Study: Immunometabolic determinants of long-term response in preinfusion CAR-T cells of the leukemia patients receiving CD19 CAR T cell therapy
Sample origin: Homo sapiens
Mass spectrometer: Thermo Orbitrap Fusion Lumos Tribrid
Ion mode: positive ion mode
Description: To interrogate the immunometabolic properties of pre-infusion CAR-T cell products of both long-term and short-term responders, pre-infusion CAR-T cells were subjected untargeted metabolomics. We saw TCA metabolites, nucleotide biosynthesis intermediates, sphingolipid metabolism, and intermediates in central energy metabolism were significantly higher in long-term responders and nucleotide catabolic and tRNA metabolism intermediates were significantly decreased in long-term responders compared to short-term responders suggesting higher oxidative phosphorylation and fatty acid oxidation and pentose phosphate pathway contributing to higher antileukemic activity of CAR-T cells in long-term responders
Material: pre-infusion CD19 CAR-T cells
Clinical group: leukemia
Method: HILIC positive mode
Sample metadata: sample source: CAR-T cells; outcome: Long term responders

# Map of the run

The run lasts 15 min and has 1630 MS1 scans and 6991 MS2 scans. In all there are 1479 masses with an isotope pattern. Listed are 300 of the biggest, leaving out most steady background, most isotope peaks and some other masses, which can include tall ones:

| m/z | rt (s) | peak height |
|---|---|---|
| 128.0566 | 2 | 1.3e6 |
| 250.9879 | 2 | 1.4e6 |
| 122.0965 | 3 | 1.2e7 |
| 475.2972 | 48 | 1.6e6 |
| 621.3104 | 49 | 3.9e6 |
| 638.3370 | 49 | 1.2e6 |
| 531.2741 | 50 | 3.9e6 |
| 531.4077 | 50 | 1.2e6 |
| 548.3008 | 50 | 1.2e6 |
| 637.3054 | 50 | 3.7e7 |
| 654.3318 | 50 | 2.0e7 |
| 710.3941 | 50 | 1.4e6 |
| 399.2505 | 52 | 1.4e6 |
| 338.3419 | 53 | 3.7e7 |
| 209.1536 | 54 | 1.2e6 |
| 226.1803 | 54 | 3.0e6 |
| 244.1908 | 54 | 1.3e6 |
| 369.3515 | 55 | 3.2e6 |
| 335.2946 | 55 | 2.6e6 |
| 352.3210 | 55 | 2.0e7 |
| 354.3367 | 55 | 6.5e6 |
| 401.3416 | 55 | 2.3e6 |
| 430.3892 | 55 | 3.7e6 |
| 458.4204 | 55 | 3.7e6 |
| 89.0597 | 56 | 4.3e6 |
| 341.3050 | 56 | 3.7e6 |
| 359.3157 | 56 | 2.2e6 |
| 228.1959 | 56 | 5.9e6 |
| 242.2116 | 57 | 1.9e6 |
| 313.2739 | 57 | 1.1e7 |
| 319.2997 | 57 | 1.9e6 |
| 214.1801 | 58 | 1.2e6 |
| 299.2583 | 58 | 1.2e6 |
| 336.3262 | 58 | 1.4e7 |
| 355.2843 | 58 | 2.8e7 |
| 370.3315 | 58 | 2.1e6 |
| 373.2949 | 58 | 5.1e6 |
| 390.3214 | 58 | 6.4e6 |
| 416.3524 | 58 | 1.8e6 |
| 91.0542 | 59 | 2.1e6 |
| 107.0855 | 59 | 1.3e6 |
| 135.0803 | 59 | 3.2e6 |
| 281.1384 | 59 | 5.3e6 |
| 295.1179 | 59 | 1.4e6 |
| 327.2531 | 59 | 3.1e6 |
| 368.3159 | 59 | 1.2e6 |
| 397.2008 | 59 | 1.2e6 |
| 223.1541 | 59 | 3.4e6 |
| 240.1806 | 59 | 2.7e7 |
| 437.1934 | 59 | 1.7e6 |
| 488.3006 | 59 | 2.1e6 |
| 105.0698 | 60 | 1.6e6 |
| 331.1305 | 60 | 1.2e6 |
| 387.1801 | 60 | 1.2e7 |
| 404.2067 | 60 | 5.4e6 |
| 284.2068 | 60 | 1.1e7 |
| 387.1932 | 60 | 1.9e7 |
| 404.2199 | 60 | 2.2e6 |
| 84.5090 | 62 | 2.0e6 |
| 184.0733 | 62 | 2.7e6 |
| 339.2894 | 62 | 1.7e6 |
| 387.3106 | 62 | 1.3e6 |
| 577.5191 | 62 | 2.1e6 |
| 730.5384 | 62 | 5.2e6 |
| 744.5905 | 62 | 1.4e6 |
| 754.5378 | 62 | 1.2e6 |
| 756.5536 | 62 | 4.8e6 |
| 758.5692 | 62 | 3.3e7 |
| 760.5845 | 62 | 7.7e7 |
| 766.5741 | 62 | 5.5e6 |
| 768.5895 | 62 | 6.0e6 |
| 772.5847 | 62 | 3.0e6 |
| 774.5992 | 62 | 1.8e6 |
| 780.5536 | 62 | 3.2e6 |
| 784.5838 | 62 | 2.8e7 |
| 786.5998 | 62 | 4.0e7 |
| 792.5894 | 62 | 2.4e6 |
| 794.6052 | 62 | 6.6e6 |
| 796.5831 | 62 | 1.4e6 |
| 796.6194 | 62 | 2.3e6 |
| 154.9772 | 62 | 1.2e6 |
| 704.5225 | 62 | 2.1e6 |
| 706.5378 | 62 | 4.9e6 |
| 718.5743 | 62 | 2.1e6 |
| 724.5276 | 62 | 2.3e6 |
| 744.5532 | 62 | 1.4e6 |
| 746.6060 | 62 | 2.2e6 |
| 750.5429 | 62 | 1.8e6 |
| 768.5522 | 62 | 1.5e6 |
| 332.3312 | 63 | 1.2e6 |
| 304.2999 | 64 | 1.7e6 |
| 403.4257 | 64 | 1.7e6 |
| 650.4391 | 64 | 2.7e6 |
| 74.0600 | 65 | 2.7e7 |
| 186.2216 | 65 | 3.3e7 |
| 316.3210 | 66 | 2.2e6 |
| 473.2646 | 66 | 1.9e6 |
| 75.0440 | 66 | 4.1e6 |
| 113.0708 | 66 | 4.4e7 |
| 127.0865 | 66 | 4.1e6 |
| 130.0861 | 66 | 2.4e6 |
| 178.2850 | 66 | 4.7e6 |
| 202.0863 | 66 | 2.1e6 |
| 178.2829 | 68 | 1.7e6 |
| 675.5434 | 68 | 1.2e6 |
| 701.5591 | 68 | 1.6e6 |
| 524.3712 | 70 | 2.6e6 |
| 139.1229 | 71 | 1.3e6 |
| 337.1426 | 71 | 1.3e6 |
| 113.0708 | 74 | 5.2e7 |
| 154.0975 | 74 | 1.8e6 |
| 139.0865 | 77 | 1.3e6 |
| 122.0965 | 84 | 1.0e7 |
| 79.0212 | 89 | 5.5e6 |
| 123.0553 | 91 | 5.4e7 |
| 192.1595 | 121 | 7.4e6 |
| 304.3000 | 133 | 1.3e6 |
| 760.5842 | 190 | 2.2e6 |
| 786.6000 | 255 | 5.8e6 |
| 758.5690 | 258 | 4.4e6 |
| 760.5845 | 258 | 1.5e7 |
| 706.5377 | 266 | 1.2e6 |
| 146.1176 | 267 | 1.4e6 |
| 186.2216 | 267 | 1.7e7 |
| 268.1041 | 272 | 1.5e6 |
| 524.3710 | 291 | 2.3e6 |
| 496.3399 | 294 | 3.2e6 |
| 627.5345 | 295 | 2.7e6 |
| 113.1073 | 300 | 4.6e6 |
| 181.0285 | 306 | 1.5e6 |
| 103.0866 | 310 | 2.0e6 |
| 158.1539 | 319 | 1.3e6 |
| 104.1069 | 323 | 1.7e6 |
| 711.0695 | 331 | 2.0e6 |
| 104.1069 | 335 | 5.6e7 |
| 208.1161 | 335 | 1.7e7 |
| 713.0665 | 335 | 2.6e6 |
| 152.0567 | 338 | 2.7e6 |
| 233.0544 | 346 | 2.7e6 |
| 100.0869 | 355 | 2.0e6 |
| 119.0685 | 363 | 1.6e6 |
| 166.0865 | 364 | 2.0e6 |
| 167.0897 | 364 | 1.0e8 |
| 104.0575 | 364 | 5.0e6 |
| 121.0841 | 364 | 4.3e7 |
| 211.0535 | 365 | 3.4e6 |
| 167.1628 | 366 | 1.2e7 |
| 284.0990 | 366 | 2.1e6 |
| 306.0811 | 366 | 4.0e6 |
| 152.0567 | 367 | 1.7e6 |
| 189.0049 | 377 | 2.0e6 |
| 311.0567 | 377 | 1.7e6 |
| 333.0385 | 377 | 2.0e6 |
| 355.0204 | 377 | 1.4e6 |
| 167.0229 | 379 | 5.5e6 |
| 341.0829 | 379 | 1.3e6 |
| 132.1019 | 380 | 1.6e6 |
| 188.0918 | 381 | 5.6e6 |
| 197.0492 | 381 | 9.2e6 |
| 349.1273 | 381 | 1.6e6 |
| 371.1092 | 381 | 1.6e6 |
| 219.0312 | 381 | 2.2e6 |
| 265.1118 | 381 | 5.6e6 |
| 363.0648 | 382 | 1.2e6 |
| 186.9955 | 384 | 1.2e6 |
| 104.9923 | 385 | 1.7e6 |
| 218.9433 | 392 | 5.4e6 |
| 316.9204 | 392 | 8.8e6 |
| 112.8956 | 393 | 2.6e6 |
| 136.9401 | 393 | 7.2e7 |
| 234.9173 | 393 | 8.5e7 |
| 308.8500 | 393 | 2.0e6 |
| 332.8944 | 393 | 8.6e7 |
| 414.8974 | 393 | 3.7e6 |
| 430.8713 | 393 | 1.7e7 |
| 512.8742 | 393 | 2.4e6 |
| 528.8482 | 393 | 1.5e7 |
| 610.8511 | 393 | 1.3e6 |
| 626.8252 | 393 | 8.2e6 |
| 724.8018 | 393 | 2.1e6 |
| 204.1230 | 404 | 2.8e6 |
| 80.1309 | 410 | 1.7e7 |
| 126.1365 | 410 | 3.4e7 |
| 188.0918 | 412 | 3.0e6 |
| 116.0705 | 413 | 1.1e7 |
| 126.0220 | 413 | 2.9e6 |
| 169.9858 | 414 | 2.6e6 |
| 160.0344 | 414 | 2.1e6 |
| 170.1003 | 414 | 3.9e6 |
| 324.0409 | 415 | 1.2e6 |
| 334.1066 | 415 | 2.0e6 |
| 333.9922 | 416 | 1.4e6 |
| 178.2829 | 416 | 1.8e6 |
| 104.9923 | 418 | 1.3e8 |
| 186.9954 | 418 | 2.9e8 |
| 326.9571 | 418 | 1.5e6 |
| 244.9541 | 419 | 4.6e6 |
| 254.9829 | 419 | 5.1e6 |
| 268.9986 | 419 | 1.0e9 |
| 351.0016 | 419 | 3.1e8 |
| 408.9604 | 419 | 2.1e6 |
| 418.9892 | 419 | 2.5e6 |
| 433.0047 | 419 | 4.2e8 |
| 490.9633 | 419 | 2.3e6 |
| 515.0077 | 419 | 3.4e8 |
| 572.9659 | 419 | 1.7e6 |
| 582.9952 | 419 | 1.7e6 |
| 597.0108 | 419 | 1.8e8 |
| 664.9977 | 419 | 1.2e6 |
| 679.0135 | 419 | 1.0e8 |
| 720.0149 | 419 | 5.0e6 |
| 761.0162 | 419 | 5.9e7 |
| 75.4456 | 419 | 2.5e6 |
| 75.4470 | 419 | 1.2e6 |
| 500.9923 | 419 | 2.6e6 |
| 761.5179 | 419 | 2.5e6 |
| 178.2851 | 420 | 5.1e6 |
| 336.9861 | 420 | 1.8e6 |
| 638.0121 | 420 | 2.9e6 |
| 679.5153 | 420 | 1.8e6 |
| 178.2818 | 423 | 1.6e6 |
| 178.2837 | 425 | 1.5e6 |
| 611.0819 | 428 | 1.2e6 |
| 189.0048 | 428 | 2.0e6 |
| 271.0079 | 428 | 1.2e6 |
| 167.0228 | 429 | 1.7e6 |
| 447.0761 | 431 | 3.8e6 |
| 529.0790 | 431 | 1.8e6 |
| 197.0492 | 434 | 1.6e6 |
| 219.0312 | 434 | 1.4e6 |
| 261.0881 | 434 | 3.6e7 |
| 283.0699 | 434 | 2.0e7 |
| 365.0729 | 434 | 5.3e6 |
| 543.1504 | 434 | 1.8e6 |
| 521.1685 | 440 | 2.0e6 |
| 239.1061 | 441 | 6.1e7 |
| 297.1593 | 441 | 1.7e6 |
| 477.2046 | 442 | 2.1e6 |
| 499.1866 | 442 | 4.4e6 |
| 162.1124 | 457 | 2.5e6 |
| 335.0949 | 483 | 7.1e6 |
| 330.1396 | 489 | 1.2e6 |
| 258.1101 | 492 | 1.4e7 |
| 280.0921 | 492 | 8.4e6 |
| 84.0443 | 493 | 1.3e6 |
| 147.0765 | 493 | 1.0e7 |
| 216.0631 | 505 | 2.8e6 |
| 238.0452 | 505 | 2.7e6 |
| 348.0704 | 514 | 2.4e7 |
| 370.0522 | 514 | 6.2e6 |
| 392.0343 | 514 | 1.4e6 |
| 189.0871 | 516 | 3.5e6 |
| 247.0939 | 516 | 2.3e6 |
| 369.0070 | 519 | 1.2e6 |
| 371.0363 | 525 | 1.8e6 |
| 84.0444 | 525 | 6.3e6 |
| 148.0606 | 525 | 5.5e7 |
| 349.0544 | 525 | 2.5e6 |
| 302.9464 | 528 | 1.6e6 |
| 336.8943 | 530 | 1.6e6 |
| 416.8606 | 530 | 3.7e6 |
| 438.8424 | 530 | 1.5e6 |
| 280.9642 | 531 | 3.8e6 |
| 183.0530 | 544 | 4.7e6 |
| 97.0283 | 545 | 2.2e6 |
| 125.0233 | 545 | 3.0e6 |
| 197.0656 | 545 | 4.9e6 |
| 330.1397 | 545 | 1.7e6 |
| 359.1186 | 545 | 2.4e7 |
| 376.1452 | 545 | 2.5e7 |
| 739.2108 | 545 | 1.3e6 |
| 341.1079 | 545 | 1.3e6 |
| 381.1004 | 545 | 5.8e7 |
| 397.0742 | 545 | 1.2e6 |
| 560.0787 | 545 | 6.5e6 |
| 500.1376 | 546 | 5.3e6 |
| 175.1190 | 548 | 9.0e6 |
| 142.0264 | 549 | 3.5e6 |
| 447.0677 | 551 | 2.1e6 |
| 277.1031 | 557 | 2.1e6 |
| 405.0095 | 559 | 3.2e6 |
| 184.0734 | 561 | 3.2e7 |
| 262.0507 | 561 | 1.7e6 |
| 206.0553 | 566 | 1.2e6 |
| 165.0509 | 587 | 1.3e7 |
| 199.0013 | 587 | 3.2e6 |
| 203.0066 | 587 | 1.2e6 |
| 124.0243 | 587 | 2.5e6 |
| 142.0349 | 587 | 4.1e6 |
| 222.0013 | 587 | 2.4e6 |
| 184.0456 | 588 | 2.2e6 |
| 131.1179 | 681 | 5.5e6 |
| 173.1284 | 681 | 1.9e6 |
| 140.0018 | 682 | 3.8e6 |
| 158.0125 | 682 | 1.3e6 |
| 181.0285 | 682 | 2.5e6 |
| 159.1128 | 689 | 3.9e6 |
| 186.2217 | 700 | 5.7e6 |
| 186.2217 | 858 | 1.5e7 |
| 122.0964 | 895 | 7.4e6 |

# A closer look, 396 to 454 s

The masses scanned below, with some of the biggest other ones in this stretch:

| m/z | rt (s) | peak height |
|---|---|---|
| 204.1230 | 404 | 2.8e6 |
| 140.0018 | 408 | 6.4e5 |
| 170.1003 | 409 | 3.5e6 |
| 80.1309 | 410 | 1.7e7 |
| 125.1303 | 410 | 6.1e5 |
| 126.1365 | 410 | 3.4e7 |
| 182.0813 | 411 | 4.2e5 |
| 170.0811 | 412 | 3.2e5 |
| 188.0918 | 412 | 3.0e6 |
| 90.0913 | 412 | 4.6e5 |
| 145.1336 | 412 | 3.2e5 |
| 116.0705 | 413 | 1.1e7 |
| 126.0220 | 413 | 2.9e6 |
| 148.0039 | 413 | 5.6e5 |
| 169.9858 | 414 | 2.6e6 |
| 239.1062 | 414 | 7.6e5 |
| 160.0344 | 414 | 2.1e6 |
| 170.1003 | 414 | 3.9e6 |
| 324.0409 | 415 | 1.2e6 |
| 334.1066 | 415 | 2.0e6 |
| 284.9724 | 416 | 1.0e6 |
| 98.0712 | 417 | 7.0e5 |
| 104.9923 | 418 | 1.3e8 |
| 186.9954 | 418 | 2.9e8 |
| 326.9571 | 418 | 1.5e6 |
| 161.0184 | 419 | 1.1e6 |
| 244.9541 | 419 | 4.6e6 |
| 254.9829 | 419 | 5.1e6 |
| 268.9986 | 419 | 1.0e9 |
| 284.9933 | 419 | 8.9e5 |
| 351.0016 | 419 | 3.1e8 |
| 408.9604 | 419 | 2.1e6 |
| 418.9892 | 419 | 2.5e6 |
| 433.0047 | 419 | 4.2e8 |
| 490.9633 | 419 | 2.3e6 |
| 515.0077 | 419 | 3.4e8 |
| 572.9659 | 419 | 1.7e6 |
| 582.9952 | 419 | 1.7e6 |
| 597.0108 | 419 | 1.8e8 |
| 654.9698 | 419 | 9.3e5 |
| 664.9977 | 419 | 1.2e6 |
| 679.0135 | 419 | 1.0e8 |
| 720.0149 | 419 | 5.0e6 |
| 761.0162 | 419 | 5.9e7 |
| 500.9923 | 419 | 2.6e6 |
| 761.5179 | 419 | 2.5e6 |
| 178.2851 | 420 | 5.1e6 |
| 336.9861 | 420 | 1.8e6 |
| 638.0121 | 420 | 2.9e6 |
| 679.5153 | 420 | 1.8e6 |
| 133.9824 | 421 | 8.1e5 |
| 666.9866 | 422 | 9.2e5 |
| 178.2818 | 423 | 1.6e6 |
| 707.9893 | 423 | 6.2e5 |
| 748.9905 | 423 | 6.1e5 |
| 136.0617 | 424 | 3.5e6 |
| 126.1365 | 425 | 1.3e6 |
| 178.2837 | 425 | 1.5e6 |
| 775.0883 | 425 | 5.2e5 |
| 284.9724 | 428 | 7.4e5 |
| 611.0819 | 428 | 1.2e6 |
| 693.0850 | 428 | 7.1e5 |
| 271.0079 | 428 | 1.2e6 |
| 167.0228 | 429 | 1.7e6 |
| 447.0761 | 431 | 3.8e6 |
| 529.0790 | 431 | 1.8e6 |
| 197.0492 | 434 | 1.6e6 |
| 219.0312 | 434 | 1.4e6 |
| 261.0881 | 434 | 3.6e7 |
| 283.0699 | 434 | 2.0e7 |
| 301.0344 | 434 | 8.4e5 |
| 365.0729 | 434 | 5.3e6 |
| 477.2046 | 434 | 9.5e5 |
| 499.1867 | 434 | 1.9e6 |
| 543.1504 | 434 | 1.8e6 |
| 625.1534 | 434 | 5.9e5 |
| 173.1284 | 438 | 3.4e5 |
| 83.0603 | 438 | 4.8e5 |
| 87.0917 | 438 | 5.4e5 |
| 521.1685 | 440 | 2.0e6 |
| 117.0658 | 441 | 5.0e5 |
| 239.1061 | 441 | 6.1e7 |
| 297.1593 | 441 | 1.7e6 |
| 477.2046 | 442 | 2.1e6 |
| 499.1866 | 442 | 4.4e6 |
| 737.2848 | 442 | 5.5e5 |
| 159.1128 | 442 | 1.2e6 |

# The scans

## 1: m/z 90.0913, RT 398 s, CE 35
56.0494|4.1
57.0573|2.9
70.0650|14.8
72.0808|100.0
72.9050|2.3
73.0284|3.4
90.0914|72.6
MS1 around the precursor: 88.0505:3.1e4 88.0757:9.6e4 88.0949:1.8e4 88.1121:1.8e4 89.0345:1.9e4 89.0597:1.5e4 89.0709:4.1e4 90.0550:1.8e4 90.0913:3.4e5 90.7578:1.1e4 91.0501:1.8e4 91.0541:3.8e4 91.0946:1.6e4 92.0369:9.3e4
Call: [M+H]+ of C4H11NO; a weak lead is Dimethylethanolamine, CN(C)CCO or something close to it. (p = 0.52).
Fragment ions: 56.0494: C3H6N+; 72.0808: C4H10N+ (H2O lost); 90.0914: precursor
Chance of each structure for C4H11NO [M+H]+: Dimethylethanolamine, CN(C)CCO, p=45%; other, p=55%

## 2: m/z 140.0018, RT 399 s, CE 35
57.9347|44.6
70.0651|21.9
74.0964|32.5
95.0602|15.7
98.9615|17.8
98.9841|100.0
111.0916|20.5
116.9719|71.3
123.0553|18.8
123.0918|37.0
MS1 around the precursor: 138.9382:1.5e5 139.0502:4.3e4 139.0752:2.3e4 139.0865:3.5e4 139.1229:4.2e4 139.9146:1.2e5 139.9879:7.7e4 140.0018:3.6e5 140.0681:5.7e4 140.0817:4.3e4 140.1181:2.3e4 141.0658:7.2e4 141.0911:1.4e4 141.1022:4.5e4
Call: Reads as inorganic or metal-containing ion. (p = 0.80)

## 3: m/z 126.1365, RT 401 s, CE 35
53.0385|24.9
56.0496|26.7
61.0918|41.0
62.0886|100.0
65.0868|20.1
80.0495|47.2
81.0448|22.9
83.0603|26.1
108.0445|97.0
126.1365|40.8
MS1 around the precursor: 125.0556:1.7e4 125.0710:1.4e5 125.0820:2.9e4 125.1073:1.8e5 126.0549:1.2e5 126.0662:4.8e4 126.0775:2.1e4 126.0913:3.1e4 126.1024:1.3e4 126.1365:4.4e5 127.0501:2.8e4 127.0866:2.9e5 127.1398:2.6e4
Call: Not annotated.

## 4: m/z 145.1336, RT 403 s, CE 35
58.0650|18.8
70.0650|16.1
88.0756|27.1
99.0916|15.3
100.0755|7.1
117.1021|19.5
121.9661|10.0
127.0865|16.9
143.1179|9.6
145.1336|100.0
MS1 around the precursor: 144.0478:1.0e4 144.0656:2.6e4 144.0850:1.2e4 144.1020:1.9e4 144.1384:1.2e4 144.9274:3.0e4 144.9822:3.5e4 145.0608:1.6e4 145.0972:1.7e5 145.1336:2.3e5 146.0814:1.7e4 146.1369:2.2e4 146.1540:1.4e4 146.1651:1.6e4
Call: C7H17N2O+; most likely C7H16N2O as [M+H]+. No structure assigned. (p = 0.99).
Fragment ions: 58.0650: C3H8N+ (C4H9NO lost); 70.0650: C4H8N+ (C3H9NO lost); 88.0756: C4H10NO+ (C3H7N lost); 99.0916: C5H11N2+ (C2H6O lost); 100.0755: C5H10NO+ (C2H7N lost); 117.1021: C5H13N2O+ (C2H4 lost); 145.1336: precursor
Chance of each structure for C7H16N2O [M+H]+: 2-(4-methylpiperazin-1-yl)ethanol, CN1CCN(CCO)CC1, p=50%; 2-(1,4-diazepan-1-yl)ethanol, OCCN1CCCNCC1, p=9%; other, p=41%

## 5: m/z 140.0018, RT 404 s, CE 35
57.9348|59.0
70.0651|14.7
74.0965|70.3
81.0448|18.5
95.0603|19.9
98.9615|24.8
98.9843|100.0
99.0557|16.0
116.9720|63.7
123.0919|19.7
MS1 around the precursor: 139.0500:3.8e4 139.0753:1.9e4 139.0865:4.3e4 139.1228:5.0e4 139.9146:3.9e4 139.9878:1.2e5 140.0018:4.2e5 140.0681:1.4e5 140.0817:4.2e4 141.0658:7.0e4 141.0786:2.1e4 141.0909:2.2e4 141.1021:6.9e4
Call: Reads as inorganic or metal-containing ion. (p = 0.80)

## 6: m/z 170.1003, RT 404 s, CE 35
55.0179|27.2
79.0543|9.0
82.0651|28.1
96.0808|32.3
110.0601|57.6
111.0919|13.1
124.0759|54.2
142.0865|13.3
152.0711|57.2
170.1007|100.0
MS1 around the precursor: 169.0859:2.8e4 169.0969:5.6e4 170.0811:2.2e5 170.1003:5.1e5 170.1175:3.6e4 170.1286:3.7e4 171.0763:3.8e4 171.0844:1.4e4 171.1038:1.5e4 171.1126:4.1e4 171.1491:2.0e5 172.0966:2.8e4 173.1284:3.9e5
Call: Small ions: 96.0808 C6H10N+, 82.0651 C5H8N+, 79.0543 C6H7+.

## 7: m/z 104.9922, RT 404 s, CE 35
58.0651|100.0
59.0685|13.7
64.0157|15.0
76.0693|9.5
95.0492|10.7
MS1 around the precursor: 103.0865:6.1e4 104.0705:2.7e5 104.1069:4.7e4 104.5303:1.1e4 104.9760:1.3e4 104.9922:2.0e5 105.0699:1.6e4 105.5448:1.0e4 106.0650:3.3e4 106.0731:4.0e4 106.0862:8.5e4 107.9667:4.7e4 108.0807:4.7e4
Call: Unknown.

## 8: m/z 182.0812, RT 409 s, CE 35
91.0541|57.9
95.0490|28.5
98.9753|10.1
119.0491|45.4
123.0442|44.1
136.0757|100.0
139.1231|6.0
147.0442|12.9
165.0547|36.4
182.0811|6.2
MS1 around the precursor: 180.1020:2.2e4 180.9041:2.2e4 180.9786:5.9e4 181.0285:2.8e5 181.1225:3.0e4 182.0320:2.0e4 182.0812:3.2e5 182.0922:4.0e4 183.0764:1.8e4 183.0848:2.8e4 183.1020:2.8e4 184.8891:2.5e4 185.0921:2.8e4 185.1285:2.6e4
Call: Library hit: Tyrosine; C9H11NO3; [M+H]+; c1cc(O)ccc1CC(N)C(=O)O.
Fragment ions: 91.0541: C7H7+ (C2H5NO3 lost); 95.0490: C6H7O+ (C3H5NO2 lost); 119.0491: C8H7O+ (CH5NO2 lost); 123.0442: C7H7O2+ (C2H5NO lost); 136.0757: C8H10NO+ (CH2O2 lost); 147.0442: C9H7O2+ (H2O + NH3 lost); 165.0547: C9H9O3+ (NH3 lost); 182.0811: precursor

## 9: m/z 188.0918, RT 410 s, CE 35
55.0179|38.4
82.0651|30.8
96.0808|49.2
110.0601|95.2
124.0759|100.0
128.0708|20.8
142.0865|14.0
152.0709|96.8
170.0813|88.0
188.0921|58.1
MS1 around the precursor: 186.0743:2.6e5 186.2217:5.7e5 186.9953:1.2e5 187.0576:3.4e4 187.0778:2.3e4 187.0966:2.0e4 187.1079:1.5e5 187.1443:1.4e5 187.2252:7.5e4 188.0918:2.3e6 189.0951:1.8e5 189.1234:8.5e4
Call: C8H14NO4+; most likely C8H13NO4 as [M+H]+. No structure assigned. (p = 0.73).
Fragment ions: 55.0179: C3H3O+ (C5H11NO3 lost); 82.0651: C5H8N+ (C3H6O4 lost); 96.0808: C6H10N+ (C2H4O4 lost); 110.0601: C6H8NO+ (C2H6O3 lost); 124.0759: C7H10NO+ (CH2O2 + H2O lost); 128.0708: C6H10NO2+ (C2H4O2 lost); 142.0865: C7H12NO2+ (CH2O2 lost); 152.0709: C8H10NO2+ (2 H2O lost); 170.0813: C8H12NO3+ (H2O lost); 188.0921: precursor
Chance of each structure for C8H13NO4 [M+H]+: N=C(CCCC(=O)O)CCC(=O)O (in silico), p=11%; other, p=89%

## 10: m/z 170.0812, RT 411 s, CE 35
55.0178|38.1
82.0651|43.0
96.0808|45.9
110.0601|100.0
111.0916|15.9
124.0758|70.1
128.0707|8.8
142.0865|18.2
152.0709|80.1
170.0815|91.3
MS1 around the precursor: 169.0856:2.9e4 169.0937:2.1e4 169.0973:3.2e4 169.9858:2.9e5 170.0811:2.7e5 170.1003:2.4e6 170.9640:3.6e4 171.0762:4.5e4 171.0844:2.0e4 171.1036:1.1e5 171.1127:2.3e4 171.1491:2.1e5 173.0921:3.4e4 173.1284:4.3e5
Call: Comes out with scan 9, and the two masses fit one molecule, C8H13NO4, as [M+H]+ there and [M+H-H2O]+ here. So this ion is probably C8H12NO3+.
Fragment ions: 55.0178: C3H3O+ (C5H9NO2 lost); 82.0651: C5H8N+ (C3H4O3 lost); 96.0808: C6H10N+ (C2H2O3 lost); 110.0601: C6H8NO+ (C2H4O2 lost); 124.0758: C7H10NO+ (CH2O2 lost); 128.0707: C6H10NO2+ (C2H2O lost); 142.0865: C7H12NO2+ (CO lost); 152.0709: C8H10NO2+ (H2O lost); 170.0815: precursor

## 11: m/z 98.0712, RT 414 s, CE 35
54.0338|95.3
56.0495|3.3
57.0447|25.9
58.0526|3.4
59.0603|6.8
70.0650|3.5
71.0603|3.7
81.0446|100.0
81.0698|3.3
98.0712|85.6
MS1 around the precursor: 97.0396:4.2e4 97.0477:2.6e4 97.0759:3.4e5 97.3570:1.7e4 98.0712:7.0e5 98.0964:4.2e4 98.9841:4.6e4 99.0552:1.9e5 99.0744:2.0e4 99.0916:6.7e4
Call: C4H8N3+; most likely C4H7N3 as [M+H]+. No structure assigned. (p = 0.83).
Fragment ions: 54.0338: C3H4N+ (CH4N2 lost); 57.0447: C2H5N2+ (C2H3N lost); 59.0603: C2H7N2+ (C2HN lost); 81.0446: C4H5N2+ (NH3 lost); 98.0712: precursor

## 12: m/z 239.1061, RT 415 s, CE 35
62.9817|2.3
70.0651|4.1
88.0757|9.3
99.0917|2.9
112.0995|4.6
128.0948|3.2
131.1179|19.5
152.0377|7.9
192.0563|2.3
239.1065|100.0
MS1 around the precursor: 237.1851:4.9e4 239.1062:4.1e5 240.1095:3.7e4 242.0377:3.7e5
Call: Putatively 4-(2-Hydroxyethyl)-1-piperazineethanesulfonic acid (C8H18N2O4S, [M+H]+): C1CN(CCO)CCN1CCS(=O)(=O)O Stereochemistry is not determined.
Fragment ions: 70.0651: C4H8N+ (C4H11NO4S lost); 88.0757: C4H10NO+ (C4H9NO3S lost); 99.0917: C5H11N2+ (C3H8O4S lost); 131.1179: C6H15N2O+ (C2H4O3S lost); 152.0377: C4H10NO3S+ (C4H9NO lost); 239.1065: precursor

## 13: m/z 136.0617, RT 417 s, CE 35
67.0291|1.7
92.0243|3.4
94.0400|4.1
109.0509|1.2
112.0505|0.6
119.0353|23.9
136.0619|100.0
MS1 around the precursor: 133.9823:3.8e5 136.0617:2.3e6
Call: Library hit: Adenine; C5H5N5; [M+H]+; Nc1ncnc2[nH]cnc12.
Fragment ions: 67.0291: C3H3N2+ (C2H3N3 lost); 92.0243: C4H2N3+ (CH4N2 lost); 94.0400: C4H4N3+ (CH2N2 lost); 109.0509: C4H5N4+ (HCN lost); 119.0353: C5H3N4+ (NH3 lost); 136.0619: precursor

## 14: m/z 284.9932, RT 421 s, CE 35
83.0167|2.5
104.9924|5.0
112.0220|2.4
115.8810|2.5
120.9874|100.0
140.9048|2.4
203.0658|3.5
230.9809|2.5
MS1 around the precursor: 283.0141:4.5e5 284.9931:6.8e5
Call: Reads as inorganic or metal-containing ion. (p = 0.65)

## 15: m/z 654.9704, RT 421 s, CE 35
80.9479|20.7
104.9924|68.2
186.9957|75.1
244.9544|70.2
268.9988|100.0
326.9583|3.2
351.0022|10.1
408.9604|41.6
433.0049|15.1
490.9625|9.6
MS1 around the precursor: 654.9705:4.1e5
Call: Reads as salt cluster ion (C14H21O14ClNa9+). (p = 0.92)

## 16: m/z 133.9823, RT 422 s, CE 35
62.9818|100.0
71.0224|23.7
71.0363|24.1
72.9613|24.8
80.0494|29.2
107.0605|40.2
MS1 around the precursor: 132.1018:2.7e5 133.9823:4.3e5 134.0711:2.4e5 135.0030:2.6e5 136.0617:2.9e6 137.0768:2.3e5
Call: Unknown.

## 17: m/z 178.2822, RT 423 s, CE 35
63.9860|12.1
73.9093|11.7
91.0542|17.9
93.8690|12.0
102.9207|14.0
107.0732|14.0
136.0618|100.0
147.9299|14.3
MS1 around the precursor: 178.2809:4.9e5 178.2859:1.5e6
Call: Unknown. The spectrum may be mixed.

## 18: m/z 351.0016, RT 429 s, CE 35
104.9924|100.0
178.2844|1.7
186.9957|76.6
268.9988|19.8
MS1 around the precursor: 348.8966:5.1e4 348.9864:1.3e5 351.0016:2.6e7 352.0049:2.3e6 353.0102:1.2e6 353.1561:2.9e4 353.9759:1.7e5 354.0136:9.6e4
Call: Reads as salt cluster ion (C8H12O8Na5+). (p = 0.97)

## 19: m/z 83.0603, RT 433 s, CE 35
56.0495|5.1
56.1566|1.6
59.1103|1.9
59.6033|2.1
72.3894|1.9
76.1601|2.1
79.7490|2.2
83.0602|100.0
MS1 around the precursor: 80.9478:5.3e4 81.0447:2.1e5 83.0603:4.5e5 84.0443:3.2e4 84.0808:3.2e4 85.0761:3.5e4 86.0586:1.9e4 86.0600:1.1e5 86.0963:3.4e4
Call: Composition C4H7N2+; not identified further. A better scan would help confirm this.

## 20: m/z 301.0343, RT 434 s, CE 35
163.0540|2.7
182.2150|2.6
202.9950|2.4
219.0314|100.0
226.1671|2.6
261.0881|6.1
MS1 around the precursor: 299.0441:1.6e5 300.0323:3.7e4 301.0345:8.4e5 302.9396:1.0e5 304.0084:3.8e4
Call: Ranked ion formulas (unconfirmed): C13H9ClF3N2O+, score 0.14.

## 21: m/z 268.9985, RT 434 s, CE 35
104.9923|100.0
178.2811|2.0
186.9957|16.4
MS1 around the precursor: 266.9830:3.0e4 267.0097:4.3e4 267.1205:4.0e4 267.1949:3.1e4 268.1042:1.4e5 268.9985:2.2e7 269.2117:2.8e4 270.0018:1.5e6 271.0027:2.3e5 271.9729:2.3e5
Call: Reads as salt cluster ion (C6H9O6Na4+). (p = 0.97)

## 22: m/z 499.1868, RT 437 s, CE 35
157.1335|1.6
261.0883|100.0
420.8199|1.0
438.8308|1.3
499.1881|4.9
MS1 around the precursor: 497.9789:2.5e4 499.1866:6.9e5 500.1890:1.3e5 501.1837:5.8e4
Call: [2M+Na]+ of C8H18N2O4S: 4-(2-Hydroxyethyl)-1-piperazineethanesulfonic acid, O=S(=O)(O)CCN1CCN(CCO)CC1. This ion alone may not settle the call. (p = 0.91)

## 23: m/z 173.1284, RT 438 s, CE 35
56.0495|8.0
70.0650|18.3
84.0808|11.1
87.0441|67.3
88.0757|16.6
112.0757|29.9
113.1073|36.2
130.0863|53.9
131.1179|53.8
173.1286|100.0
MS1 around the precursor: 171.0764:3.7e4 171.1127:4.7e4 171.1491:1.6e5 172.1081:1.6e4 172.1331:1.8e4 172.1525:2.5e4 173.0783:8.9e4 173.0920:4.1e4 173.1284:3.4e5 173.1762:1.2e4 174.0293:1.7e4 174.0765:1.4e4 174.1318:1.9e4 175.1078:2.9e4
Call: [M+H]+ of C8H16N2O2; a weak lead is 1-[4-(2-hydroxyethyl)piperazin-1-yl]ethanone, CC(=O)N1CCN(CCO)CC1 or something close to it. (p = 0.51).
Fragment ions: 56.0495: C3H6N+ (C5H11NO2 lost); 70.0650: C4H8N+ (C4H9NO2 lost); 84.0808: C5H10N+ (C3H7NO2 lost); 87.0441: C4H7O2+ (C4H10N2 lost); 88.0757: C4H10NO+ (C4H7NO lost); 112.0757: C6H10NO+ (C2H7NO lost); 113.1073: C6H13N2+ (C2H4O2 lost); 130.0863: C6H12NO2+ (C2H5N lost); 131.1179: C6H15N2O+ (C2H2O lost); 173.1286: precursor
Chance of each structure for C8H16N2O2 [M+H]+: 1-[4-(2-hydroxyethyl)piperazin-1-yl]ethanone, CC(=O)N1CCN(CCO)CC1, p=40%; 2-piperazin-1-ylethyl acetate, CC(=O)OCCN1CCNCC1, p=11%; other, p=49%

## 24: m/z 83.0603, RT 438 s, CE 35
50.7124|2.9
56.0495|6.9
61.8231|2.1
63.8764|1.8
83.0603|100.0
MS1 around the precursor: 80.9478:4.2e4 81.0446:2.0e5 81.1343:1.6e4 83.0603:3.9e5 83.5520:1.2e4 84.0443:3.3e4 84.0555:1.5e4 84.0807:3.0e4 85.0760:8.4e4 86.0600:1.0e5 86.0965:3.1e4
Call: C4H7N2+; most likely C4H6N2 as [M+H]+. No structure assigned. A better scan would help confirm this. (p = 0.72).
Fragment ions: 56.0495: C3H6N+ (HCN lost); 83.0603: precursor
Chance of each structure for C4H6N2 [M+H]+: Fomepizole, Cc1cn[nH]c1, p=33%; 1-Methylimidazole, Cn1ccnc1, p=9%; 4-methylimidazole, Cc1cnc[nH]1, p=3%; other, p=55%

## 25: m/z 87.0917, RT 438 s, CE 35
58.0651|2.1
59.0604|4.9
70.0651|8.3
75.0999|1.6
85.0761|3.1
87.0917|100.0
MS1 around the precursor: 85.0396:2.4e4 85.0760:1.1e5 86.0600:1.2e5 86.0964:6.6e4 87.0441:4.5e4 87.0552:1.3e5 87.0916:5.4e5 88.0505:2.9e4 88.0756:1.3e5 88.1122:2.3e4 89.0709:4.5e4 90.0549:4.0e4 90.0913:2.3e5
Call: Composition C4H11N2+; not identified further. (p = 1.00).
Fragment ions: 58.0651: C3H8N+ (CH3N lost); 59.0604: C2H7N2+ (C2H4 lost); 70.0651: C4H8N+ (NH3 lost); 87.0917: precursor

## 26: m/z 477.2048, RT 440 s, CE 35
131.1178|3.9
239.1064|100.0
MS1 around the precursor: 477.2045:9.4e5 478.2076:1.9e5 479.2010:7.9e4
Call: Composition C16H37N4O8S2+; not identified further. (p = 0.95)

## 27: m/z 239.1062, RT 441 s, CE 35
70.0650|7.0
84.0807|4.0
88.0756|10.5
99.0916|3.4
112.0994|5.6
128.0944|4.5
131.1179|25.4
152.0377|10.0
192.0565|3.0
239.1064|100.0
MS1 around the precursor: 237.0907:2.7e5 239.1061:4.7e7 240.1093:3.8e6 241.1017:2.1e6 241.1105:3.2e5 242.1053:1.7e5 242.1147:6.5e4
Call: Putatively 4-(2-Hydroxyethyl)-1-piperazineethanesulfonic acid (C8H18N2O4S, [M+H]+): O=S(=O)(O)CCN1CCN(CCO)CC1.
Fragment ions: 70.0650: C4H8N+ (C4H11NO4S lost); 84.0807: C5H10N+ (C3H9NO4S lost); 88.0756: C4H10NO+ (C4H9NO3S lost); 99.0916: C5H11N2+ (C3H8O4S lost); 131.1179: C6H15N2O+ (C2H4O3S lost); 152.0377: C4H10NO3S+ (C4H9NO lost); 239.1064: precursor

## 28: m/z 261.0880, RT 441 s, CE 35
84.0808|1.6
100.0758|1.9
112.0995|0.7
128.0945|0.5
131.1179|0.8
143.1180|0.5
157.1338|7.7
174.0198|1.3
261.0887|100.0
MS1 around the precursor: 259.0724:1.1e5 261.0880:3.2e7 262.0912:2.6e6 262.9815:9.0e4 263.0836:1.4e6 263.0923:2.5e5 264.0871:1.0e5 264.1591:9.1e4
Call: Appears at about the same time as scan 22, and together they fit one molecule, C8H18N2O4S, as [2M+Na]+ there and [M+Na]+ here. Likely 4-(2-Hydroxyethyl)-1-piperazineethanesulfonic acid, O=S(=O)(O)CCN1CCN(CCO)CC1 (C8H18N2O4S, [M+Na]+). (p = 0.88).
Fragment ions: 84.0808: C5H10N+ (C3H8NNaO4S lost); 100.0758: C5H10NO+ (C3H8NNaO3S lost); 131.1179: C6H15N2O+ (C2H3NaO3S lost); 143.1180: C7H15N2O+ (CH3NaO3S lost); 157.1338: C8H17N2O+ (HNaO3S lost); 174.0198: C4H9NNaO3S+ (C4H9NO lost); 261.0887: precursor
Chance of each structure for C8H18N2O4S [M+Na]+: 4-(2-Hydroxyethyl)-1-piperazineethanesulfonic acid, O=S(=O)(O)CCN1CCN(CCO)CC1, p=88%; other, p=12%

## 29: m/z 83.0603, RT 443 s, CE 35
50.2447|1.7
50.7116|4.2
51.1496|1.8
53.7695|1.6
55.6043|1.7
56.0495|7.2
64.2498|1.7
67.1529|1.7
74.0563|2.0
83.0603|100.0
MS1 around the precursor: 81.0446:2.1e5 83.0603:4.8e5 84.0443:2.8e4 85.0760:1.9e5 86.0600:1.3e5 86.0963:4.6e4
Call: Composition C4H7N2+; not identified further. A better scan would help confirm this.

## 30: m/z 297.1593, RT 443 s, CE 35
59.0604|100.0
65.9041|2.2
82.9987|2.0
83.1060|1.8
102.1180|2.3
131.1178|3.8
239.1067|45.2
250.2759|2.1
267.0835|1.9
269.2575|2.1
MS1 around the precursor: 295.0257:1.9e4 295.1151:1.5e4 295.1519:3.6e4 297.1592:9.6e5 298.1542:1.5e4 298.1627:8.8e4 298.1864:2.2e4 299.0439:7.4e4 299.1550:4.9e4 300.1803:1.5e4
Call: Ranked ion formulas (unconfirmed): C18H21N2O2+, score 0.68. If right, neutral C18H20N2O2, [M+H]+. Under C18H21N2O2+: peaks explained: 239.1067 C16H15O2+, 59.0604 C2H7N2+.

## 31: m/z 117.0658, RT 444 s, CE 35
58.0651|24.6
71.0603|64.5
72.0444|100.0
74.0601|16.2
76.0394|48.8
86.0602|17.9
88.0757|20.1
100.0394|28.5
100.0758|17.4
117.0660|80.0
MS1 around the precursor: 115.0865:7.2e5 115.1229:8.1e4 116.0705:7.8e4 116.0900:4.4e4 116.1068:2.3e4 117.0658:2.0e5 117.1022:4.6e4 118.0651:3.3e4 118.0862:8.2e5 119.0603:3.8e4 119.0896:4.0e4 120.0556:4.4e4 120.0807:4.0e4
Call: Composition C4H9N2O2+; not identified further. (p = 1.00).
Fragment ions: 58.0651: C3H8N+ (CHNO2 lost); 71.0603: C3H7N2+ (CH2O2 lost); 72.0444: C3H6NO+ (CH3NO lost); 74.0601: C3H8NO+ (HNCO lost); 76.0394: C2H6NO2+ (C2H3N lost); 100.0394: C4H6NO2+ (NH3 lost); 117.0660: precursor

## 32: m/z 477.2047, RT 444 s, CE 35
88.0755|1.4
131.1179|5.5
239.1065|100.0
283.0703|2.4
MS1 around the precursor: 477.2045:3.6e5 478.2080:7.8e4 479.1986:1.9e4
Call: Elutes with scan 27, and together they fit one molecule, C8H18N2O4S, as [M+H]+ there and [2M+H]+ here. The ion is then C16H37N4O8S2+.
Fragment ions: 131.1179: C6H15N2O+

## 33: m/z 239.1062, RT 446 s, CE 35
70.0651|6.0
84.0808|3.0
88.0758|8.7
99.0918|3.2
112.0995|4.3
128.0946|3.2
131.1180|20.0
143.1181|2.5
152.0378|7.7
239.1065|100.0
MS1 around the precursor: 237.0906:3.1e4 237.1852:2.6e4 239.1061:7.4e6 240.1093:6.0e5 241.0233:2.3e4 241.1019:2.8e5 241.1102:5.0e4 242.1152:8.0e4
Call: C8H18N2O4S, seen as [M+H]+. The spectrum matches 4-(2-Hydroxyethyl)-1-piperazineethanesulfonic acid, O=S(=O)(O)CCN1CCN(CCO)CC1 (MSI level 2).
Fragment ions: 70.0651: C4H8N+ (C4H11NO4S lost); 84.0808: C5H10N+ (C3H9NO4S lost); 88.0758: C4H10NO+ (C4H9NO3S lost); 99.0918: C5H11N2+ (C3H8O4S lost); 131.1180: C6H15N2O+ (C2H4O3S lost); 143.1181: C7H15N2O+ (CH4O3S lost); 152.0378: C4H10NO3S+ (C4H9NO lost); 239.1065: precursor

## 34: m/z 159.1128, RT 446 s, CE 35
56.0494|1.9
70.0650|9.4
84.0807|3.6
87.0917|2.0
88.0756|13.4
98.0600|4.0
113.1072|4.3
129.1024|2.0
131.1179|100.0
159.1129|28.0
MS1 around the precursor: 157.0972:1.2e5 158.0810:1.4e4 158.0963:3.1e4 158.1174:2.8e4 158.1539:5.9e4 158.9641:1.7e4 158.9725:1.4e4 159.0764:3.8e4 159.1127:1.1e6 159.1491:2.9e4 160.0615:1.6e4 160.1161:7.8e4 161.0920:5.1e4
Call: Likely 4-(2-hydroxyethyl)piperazine-1-carbaldehyde, O=CN1CCN(CCO)CC1 (C7H14N2O2, [M+H]+). (p = 0.74). Class: Diazinanes.
Fragment ions: 70.0650: C4H8N+ (C3H7NO2 lost); 88.0756: C4H10NO+ (C3H5NO lost); 113.1072: C6H13N2+ (CH2O2 lost); 131.1179: C6H15N2O+ (CO lost); 159.1129: precursor
Chance of each structure for C7H14N2O2 [M+H]+: 4-(2-hydroxyethyl)piperazine-1-carbaldehyde, O=CN1CCN(CCO)CC1, p=74%; 1-(2-hydroxyethyl)-3-methylpiperazin-2-one, CC1NCCN(CCO)C1=O, p=3%; other, p=23%

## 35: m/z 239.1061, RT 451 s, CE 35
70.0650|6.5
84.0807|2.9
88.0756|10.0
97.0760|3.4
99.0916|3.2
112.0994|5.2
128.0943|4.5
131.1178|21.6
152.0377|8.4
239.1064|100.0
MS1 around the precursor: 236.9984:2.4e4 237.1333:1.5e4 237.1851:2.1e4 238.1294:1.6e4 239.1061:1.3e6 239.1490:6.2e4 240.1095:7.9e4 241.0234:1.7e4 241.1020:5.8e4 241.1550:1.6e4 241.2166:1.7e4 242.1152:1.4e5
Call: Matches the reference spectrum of 4-(2-Hydroxyethyl)-1-piperazineethanesulfonic acid. Formula C8H18N2O4S, ion [M+H]+, structure N1(CCO)CCN(CCS(=O)(=O)O)CC1. Isomers are not excluded.
Fragment ions: 70.0650: C4H8N+ (C4H11NO4S lost); 84.0807: C5H10N+ (C3H9NO4S lost); 88.0756: C4H10NO+ (C4H9NO3S lost); 97.0760: C5H9N2+; 99.0916: C5H11N2+ (C3H8O4S lost); 131.1178: C6H15N2O+ (C2H4O3S lost); 152.0377: C4H10NO3S+ (C4H9NO lost); 239.1064: precursor

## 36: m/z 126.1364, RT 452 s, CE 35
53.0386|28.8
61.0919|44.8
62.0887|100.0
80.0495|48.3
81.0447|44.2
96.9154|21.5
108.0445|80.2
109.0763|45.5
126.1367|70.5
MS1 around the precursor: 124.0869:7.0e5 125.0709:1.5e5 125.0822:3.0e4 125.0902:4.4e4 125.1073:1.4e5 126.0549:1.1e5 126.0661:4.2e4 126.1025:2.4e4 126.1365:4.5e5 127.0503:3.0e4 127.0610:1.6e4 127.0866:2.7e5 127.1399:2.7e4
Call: No annotation.

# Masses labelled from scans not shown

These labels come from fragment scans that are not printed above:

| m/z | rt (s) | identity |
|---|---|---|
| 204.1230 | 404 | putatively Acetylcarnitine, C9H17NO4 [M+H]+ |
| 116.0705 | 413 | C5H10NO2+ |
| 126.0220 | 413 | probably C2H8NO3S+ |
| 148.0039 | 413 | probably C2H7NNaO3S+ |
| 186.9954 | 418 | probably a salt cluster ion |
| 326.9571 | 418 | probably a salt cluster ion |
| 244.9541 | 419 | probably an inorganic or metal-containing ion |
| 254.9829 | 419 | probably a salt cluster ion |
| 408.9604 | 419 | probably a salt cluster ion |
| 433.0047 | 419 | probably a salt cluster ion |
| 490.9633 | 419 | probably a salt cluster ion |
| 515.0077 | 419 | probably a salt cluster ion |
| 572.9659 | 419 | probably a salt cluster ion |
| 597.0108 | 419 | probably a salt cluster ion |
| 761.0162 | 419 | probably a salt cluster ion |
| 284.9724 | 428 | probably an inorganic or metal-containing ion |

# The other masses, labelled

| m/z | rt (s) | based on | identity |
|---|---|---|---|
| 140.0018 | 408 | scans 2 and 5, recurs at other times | probably an inorganic or metal-containing ion (perhaps background, or a peak's tail) |
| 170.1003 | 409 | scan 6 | unknown |
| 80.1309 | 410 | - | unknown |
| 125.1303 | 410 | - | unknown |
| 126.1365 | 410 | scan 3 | unknown |
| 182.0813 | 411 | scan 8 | putatively Tyrosine, C9H11NO3 [M+H]+ |
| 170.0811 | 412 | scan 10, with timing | probably [M+H-H2O]+ of the molecule that gives 188.0918 (C8H13NO4) |
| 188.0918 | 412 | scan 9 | probably C8H13NO4 [M+H]+ |
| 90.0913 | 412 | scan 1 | tentatively Dimethylethanolamine or an isomer, C4H11NO [M+H]+ |
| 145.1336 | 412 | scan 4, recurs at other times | probably C7H16N2O [M+H]+ (perhaps background, or a peak's tail) |
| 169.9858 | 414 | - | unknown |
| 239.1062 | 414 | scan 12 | putatively 4-(2-Hydroxyethyl)-1-piperazineethanesulfonic acid, C8H18N2O4S [M+H]+, usually a lab contaminant |
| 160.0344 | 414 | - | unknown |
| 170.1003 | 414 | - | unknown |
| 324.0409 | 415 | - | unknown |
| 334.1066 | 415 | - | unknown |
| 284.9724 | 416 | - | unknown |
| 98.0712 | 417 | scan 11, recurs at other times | probably C4H7N3 [M+H]+ (perhaps background, or a peak's tail) |
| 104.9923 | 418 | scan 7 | unknown |
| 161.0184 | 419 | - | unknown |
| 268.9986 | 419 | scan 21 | probably a salt cluster ion |
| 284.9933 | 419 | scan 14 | probably an inorganic or metal-containing ion |
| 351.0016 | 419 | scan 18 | probably a salt cluster ion |
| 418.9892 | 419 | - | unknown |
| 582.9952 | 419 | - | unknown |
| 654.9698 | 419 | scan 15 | probably a salt cluster ion |
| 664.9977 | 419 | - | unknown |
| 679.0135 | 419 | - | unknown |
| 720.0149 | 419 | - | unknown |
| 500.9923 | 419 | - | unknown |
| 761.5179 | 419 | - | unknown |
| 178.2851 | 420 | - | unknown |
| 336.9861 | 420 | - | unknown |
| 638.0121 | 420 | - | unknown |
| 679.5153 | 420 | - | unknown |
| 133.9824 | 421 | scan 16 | unknown |
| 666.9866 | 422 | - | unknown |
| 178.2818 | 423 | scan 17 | unknown |
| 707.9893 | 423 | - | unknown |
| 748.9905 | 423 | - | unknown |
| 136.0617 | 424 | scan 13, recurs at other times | putatively Adenine, C5H5N5 [M+H]+ (perhaps background, or a peak's tail) |
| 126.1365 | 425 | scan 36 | unknown |
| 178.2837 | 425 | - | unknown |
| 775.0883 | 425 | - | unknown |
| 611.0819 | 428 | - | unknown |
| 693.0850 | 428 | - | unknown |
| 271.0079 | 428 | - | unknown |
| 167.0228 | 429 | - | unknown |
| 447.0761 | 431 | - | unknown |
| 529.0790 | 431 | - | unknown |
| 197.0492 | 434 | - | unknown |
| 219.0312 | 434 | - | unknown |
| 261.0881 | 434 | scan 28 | likely 4-(2-Hydroxyethyl)-1-piperazineethanesulfonic acid, C8H18N2O4S [M+Na]+, usually a lab contaminant |
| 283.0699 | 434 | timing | probably [M+2Na-H]+ of the molecule that gives 261.0881 (C8H18N2O4S), usually a lab contaminant |
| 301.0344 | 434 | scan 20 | unknown |
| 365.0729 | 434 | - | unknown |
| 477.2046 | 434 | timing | probably [2M+H]+ of the molecule that gives 261.0881 (C8H18N2O4S), usually a lab contaminant |
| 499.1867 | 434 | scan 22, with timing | probably [2M+Na]+ of the molecule that gives 261.0881 (C8H18N2O4S), usually a lab contaminant |
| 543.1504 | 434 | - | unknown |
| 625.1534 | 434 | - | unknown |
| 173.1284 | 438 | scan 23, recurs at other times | tentatively 1-[4-(2-hydroxyethyl)piperazin-1-yl]ethanone or an isomer, C8H16N2O2 [M+H]+ (perhaps background, or a peak's tail) |
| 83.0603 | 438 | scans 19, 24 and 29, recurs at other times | probably C4H6N2 [M+H]+ (perhaps background, or a peak's tail) |
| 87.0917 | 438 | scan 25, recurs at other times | C4H11N2+ (perhaps background, or a peak's tail) |
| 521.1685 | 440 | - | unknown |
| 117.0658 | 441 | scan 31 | C4H9N2O2+ |
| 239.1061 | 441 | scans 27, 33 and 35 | putatively 4-(2-Hydroxyethyl)-1-piperazineethanesulfonic acid, C8H18N2O4S [M+H]+, usually a lab contaminant |
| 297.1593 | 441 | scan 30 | unknown |
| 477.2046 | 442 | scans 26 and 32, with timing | probably [2M+H]+ of the molecule that gives 239.1061 (C8H18N2O4S), usually a lab contaminant |
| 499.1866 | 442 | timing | probably [2M+Na]+ of the molecule that gives 239.1061 (C8H18N2O4S), usually a lab contaminant |
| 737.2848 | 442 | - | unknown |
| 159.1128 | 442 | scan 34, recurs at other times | likely 4-(2-hydroxyethyl)piperazine-1-carbaldehyde, C7H14N2O2 [M+H]+, usually a lab contaminant (perhaps background, or a peak's tail) |

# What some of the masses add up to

- At 412 s, 2 masses probably come from one molecule, C8H13NO4: 188.0918 [M+H]+ and 170.0811 [M+H-H2O]+.
- At 434 s, 4 masses probably come from one molecule, likely 4-(2-Hydroxyethyl)-1-piperazineethanesulfonic acid (C8H18N2O4S), usually a lab contaminant: 261.0881 [M+Na]+, 283.0699 [M+2Na-H]+, 477.2046 [2M+H]+ and 499.1867 [2M+Na]+.
- At 441 s, 3 masses probably come from one molecule, putatively 4-(2-Hydroxyethyl)-1-piperazineethanesulfonic acid (C8H18N2O4S), usually a lab contaminant: 239.1061 [M+H]+, 477.2046 [2M+H]+ and 499.1866 [2M+Na]+.